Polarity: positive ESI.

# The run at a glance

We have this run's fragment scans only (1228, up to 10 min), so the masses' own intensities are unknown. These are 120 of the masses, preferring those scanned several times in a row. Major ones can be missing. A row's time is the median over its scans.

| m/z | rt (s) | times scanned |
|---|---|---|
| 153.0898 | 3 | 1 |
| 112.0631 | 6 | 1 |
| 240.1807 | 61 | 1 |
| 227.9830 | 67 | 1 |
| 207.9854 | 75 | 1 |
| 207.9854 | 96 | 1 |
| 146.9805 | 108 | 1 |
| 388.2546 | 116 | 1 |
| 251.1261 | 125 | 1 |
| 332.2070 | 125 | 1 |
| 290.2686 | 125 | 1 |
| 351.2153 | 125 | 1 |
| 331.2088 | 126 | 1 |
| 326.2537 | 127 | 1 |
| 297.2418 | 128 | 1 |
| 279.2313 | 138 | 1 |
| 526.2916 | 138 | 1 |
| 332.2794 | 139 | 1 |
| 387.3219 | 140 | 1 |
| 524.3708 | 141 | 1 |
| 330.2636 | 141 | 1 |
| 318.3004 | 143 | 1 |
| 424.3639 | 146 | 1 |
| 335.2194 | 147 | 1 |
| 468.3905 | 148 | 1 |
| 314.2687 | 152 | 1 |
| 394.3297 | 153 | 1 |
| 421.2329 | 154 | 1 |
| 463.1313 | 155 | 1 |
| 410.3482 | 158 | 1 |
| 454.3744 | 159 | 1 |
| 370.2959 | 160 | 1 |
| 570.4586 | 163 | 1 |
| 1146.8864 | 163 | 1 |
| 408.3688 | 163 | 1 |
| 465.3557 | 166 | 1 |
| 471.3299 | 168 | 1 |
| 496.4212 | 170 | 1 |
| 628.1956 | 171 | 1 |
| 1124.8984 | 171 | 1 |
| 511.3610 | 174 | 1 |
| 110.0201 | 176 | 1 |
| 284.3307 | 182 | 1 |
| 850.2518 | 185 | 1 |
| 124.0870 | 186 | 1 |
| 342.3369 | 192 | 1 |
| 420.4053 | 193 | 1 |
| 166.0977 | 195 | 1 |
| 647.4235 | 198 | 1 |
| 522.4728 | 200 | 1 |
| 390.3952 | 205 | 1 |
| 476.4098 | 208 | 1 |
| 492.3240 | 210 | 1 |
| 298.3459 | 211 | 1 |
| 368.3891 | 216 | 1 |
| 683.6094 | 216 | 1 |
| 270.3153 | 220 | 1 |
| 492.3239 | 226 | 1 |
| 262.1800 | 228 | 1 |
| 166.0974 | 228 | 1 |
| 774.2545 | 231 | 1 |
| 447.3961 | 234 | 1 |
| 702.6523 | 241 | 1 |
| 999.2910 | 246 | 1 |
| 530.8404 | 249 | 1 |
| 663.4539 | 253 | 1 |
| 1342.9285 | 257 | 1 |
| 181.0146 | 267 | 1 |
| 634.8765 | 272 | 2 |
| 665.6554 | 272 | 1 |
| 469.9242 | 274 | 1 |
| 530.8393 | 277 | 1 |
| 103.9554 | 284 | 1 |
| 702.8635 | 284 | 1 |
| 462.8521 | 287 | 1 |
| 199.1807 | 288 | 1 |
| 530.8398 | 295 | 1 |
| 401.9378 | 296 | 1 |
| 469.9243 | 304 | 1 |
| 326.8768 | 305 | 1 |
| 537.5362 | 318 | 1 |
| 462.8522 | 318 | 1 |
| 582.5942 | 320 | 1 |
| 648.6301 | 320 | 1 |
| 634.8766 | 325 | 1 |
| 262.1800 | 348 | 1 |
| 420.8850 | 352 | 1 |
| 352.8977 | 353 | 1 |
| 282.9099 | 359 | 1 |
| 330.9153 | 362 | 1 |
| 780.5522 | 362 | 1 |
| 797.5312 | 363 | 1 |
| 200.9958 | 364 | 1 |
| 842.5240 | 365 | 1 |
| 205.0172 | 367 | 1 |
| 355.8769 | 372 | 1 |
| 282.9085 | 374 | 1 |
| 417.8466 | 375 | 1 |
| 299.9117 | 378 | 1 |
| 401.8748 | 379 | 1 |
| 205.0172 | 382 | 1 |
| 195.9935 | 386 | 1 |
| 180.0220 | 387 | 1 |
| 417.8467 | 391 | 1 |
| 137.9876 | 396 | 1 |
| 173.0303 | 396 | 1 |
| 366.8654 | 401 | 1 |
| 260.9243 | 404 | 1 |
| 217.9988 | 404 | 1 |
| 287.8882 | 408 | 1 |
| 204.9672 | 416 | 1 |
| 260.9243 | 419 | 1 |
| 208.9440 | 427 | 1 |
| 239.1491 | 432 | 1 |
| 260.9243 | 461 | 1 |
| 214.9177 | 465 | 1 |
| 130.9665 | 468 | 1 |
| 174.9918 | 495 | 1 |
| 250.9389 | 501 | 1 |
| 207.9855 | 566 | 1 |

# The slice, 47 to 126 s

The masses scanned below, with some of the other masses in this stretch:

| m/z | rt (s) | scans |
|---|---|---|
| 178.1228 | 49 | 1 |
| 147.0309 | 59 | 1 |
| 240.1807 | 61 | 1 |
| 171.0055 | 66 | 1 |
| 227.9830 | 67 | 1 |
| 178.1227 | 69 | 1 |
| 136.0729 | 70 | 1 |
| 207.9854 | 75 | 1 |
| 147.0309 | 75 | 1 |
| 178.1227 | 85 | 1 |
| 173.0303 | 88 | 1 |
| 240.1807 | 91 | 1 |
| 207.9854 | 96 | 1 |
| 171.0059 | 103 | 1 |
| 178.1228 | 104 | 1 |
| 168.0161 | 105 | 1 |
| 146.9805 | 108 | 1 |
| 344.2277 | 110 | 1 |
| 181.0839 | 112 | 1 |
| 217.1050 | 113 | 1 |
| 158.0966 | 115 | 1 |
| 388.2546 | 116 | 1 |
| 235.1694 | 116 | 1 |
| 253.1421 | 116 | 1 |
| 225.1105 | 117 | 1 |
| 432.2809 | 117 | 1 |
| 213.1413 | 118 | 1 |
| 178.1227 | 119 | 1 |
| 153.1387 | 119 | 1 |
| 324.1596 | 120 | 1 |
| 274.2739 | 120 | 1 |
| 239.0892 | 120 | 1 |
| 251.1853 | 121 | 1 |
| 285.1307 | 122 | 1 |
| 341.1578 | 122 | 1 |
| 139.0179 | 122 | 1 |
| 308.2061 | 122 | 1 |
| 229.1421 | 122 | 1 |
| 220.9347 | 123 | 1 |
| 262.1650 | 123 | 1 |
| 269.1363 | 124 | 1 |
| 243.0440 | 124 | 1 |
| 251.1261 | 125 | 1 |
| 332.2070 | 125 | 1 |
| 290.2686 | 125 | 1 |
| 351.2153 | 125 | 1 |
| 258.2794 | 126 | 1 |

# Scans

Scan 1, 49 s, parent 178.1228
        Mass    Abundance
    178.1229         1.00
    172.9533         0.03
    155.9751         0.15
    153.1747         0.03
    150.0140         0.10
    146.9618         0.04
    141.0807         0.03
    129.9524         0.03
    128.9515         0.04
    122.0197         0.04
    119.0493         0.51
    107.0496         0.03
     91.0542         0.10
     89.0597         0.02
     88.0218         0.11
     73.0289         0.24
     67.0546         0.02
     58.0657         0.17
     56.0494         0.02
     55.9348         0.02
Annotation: Composition C11H16NO+; not identified further.
Possible structures for C11H16NO [M]+ (probability):
0.34 trimethyl(phenacyl)azanium, C[N+](C)(C)CC(=O)c1ccccc1
0.14 (2-formylphenyl)methyl-trimethylazanium, C[N+](C)(C)Cc1ccccc1C=O
0.10 (3-formylphenyl)methyl-trimethylazanium, C[N+](C)(C)Cc1cccc(C=O)c1
0.03 (4-formylphenyl)methyl-trimethylazanium, C[N+](C)(C)Cc1ccc(C=O)cc1
0.39 something else

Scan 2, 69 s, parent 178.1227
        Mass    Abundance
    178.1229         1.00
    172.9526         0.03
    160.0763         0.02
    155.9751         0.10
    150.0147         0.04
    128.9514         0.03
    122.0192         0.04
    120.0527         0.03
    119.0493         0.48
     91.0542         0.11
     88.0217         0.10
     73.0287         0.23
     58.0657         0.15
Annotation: Fragment formulas: 119.0493 C8H7O+, 91.0542 C7H7+, 58.0657 C3H8N+. Composition C11H16NO+; not identified further.
Possible structures for C11H16NO [M]+ (probability):
0.35 trimethyl(phenacyl)azanium, C[N+](C)(C)CC(=O)c1ccccc1
0.14 (2-formylphenyl)methyl-trimethylazanium, C[N+](C)(C)Cc1ccccc1C=O
0.10 (3-formylphenyl)methyl-trimethylazanium, C[N+](C)(C)Cc1cccc(C=O)c1
0.03 (4-formylphenyl)methyl-trimethylazanium, C[N+](C)(C)Cc1ccc(C=O)cc1
0.38 something else

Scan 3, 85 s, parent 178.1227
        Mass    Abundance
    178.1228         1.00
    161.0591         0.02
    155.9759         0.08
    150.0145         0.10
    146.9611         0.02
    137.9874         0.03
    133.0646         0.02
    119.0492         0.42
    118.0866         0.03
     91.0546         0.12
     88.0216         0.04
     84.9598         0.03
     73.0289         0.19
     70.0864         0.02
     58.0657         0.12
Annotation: Composition C11H16NO+; not identified further.
Possible structures for C11H16NO [M]+ (probability):
0.34 trimethyl(phenacyl)azanium, C[N+](C)(C)CC(=O)c1ccccc1
0.14 (2-formylphenyl)methyl-trimethylazanium, C[N+](C)(C)Cc1ccccc1C=O
0.10 (3-formylphenyl)methyl-trimethylazanium, C[N+](C)(C)Cc1cccc(C=O)c1
0.03 (4-formylphenyl)methyl-trimethylazanium, C[N+](C)(C)Cc1ccc(C=O)cc1
0.39 something else

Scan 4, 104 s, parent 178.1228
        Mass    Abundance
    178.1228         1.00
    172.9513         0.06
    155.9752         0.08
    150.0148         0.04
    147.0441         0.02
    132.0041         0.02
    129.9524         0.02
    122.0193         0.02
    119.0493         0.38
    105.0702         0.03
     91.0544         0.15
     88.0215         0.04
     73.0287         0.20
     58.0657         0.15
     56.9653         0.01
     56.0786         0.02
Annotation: Peaks explained: 119.0493 C8H7O+, 58.0657 C3H8N+. Composition C11H16NO+; not identified further.
Possible structures for C11H16NO [M]+ (probability):
0.34 trimethyl(phenacyl)azanium, C[N+](C)(C)CC(=O)c1ccccc1
0.14 (2-formylphenyl)methyl-trimethylazanium, C[N+](C)(C)Cc1ccccc1C=O
0.10 (3-formylphenyl)methyl-trimethylazanium, C[N+](C)(C)Cc1cccc(C=O)c1
0.03 (4-formylphenyl)methyl-trimethylazanium, C[N+](C)(C)Cc1ccc(C=O)cc1
0.39 something else

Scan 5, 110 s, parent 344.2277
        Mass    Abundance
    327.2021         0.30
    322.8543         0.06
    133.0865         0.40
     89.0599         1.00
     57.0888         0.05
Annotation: Fragment formulas: 327.2021 C14H31O8+, 133.0865 C6H13O3+, 89.0599 C4H9O2+. [M+NH4]+ of C14H30O8: heptaethylene glycol, OCCOCCOCCOCCOCCOCCOCCO. Class: Organooxygen compounds.
Possible structures for C14H30O8 [M+NH4]+ (probability):
0.94 heptaethylene glycol, OCCOCCOCCOCCOCCOCCOCCO
0.06 something else

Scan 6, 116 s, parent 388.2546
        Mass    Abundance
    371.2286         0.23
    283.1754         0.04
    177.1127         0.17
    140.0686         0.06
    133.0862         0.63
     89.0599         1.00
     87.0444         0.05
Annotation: [M+NH4]+ of C16H34O9: Octaethylene glycol, OCCOCCOCCOCCOCCOCCOCCOCCO, or an isomer much like it. Class: Organooxygen compounds.
Possible structures for C16H34O9 [M+NH4]+ (probability):
0.45 Octaethylene glycol, OCCOCCOCCOCCOCCOCCOCCOCCO
0.55 something else

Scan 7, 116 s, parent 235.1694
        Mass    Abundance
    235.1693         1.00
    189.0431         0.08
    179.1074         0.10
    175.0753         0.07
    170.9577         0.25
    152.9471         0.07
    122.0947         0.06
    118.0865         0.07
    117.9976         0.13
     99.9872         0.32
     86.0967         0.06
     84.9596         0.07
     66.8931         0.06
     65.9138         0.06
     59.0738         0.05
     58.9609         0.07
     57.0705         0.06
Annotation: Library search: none. No confident formula. Precursor loses C4H8 to 179.1074.

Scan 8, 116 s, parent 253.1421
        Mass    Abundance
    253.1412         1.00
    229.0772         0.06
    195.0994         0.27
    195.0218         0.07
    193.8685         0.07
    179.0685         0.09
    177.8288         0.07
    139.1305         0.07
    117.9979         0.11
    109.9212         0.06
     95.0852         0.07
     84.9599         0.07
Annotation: Best ion formula, uncertain: C12H22NaO4+. This scan alone may not settle the call.

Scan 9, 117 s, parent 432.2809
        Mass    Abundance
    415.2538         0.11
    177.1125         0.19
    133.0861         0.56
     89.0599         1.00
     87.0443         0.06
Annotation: [M+NH4]+ of C18H38O10: Nonaethylene glycol, OCCOCCOCCOCCOCCOCCOCCOCCOCCO, or an isomer much like it. Class: Organooxygen compounds.
Possible structures for C18H38O10 [M+NH4]+ (probability):
0.44 Nonaethylene glycol, OCCOCCOCCOCCOCCOCCOCCOCCOCCO
0.56 something else

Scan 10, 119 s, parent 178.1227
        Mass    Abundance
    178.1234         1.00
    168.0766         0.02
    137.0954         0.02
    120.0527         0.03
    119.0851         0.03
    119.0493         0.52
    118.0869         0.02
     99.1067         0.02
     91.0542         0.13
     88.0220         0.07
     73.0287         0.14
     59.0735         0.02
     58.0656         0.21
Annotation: Composition C11H16NO+; not identified further.
Possible structures for C11H16NO [M]+ (probability):
0.34 (3-formylphenyl)methyl-trimethylazanium, C[N+](C)(C)Cc1cccc(C=O)c1
0.27 (2-formylphenyl)methyl-trimethylazanium, C[N+](C)(C)Cc1ccccc1C=O
0.16 trimethyl(phenacyl)azanium, C[N+](C)(C)CC(=O)c1ccccc1
0.04 (4-formylphenyl)methyl-trimethylazanium, C[N+](C)(C)Cc1ccc(C=O)cc1
0.19 something else

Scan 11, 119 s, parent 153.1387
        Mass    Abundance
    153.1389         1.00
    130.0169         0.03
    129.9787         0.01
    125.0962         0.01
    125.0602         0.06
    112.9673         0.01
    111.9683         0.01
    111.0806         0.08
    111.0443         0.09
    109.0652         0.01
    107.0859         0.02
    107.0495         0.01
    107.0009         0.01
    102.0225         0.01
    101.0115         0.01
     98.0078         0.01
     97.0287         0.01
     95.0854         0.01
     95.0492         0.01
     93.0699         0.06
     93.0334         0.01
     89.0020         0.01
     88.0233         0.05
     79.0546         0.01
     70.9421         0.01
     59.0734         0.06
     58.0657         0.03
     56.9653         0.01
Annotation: Fragments: 107.0859 C8H11+, 93.0699 C7H9+, 58.0657 C3H8N+. Best ion formula, uncertain: C9H17N2+.

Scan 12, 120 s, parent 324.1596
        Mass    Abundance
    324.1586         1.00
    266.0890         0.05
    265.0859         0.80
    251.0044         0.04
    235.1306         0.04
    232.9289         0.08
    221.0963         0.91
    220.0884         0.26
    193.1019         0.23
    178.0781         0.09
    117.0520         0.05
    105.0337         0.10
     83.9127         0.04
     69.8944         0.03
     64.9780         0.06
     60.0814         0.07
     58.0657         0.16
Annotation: Assigned product ions: 265.0859 C17H13O3+, 221.0963 C16H13O+, 193.1019 C15H13+, 105.0337 C7H5O+, 60.0814 C3H10N+, 58.0657 C3H8N+. Composition C20H22NO3+; not identified further.

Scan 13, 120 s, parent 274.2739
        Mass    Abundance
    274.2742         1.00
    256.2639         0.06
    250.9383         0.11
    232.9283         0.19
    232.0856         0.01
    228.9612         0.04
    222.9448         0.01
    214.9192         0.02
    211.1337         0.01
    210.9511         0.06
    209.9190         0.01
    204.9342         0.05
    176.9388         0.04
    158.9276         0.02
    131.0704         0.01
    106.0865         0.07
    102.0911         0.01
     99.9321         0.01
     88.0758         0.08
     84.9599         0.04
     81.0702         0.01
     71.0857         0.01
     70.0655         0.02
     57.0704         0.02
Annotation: Best ion formula, uncertain: C16H36NO2+. This spectrum alone may not be enough to confirm it.

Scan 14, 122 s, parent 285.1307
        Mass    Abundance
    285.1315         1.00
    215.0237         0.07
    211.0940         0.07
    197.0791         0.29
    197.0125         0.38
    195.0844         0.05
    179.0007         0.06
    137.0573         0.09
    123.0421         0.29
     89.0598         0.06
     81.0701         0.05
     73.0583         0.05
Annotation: Best ion formula, uncertain: C12H22NaO6+.

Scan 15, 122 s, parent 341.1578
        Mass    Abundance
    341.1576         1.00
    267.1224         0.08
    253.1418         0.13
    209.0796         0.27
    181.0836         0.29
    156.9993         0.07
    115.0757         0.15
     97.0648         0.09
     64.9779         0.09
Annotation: Best ion formula, uncertain: C15H26NaO7+. This scan alone may not settle the call.

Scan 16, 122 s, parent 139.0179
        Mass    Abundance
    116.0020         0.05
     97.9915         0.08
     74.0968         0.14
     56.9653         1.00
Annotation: Likely inorganic or metal-containing ion.

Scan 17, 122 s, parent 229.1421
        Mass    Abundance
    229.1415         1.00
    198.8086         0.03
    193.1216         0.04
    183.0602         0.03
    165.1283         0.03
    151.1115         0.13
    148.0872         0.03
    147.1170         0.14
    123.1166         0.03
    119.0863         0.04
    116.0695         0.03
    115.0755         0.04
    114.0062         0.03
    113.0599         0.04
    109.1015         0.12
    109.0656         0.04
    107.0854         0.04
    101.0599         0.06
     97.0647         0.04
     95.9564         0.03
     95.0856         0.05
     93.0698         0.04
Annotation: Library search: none. No confident formula. Precursor loses 2 H2O to 193.1216.

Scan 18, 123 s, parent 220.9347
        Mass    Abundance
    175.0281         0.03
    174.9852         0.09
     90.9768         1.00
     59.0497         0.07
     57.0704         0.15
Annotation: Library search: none. No confident formula.

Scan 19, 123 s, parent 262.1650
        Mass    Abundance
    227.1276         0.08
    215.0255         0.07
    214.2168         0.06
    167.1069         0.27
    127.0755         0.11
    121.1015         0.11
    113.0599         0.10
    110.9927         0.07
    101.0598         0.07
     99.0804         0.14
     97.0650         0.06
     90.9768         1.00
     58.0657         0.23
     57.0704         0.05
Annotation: Best ion formula, uncertain: C12H24NO5+. This scan alone may not settle the call.

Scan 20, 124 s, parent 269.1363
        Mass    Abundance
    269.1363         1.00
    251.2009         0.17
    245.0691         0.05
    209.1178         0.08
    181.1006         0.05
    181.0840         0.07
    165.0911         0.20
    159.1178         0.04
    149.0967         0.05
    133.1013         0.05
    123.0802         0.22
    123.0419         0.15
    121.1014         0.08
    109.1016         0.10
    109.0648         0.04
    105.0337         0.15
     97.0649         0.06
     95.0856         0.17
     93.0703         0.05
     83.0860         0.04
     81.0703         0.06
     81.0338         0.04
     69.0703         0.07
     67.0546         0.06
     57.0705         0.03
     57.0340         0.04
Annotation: Best ion formula, uncertain: C12H22NaO5+. This scan alone may not settle the call.

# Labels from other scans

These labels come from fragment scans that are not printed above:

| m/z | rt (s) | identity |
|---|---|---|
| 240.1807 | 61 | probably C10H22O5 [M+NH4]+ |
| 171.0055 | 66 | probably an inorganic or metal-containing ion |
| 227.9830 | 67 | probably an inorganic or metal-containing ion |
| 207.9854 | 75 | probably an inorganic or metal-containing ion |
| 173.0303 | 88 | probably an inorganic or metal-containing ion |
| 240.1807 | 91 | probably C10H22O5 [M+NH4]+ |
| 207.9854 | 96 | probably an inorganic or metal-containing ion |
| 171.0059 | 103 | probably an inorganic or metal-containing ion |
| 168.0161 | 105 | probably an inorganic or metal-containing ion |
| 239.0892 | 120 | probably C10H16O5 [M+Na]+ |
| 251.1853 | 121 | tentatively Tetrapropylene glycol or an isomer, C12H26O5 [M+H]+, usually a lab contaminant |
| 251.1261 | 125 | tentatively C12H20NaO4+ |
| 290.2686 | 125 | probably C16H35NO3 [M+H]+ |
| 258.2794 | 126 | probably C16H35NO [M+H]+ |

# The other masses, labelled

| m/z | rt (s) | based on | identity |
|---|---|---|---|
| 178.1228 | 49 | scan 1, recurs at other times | C11H16NO+ (perhaps background, or a peak's tail) |
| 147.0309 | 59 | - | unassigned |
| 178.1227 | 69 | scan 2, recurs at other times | C11H16NO+ (perhaps background, or a peak's tail) |
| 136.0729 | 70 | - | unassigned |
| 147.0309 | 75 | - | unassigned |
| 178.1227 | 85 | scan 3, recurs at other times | C11H16NO+ (perhaps background, or a peak's tail) |
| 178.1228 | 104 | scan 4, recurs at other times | C11H16NO+ (perhaps background, or a peak's tail) |
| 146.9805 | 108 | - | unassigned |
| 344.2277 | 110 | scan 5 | heptaethylene glycol, C14H30O8 [M+NH4]+, usually a lab contaminant |
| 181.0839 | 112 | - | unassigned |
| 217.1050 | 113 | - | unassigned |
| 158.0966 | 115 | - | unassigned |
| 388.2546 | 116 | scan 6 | Octaethylene glycol or an isomer, C16H34O9 [M+NH4]+, usually a lab contaminant |
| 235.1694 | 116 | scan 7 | unassigned |
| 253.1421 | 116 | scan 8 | tentatively C12H22NaO4+ |
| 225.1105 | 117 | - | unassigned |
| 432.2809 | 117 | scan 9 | Nonaethylene glycol or an isomer, C18H38O10 [M+NH4]+, usually a lab contaminant |
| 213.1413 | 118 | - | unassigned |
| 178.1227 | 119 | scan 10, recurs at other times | C11H16NO+ (perhaps background, or a peak's tail) |
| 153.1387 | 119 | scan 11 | tentatively C9H17N2+ |
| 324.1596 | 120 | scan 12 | C20H22NO3+ |
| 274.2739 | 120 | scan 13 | tentatively C16H36NO2+ |
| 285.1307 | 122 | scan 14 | tentatively C12H22NaO6+ |
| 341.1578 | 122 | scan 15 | tentatively C15H26NaO7+ |
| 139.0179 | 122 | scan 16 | probably an inorganic or metal-containing ion |
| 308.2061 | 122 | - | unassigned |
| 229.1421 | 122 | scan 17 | unassigned |
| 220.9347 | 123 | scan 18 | unassigned |
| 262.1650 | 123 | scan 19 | tentatively C12H24NO5+ |
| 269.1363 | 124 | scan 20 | tentatively C12H22NaO5+ |
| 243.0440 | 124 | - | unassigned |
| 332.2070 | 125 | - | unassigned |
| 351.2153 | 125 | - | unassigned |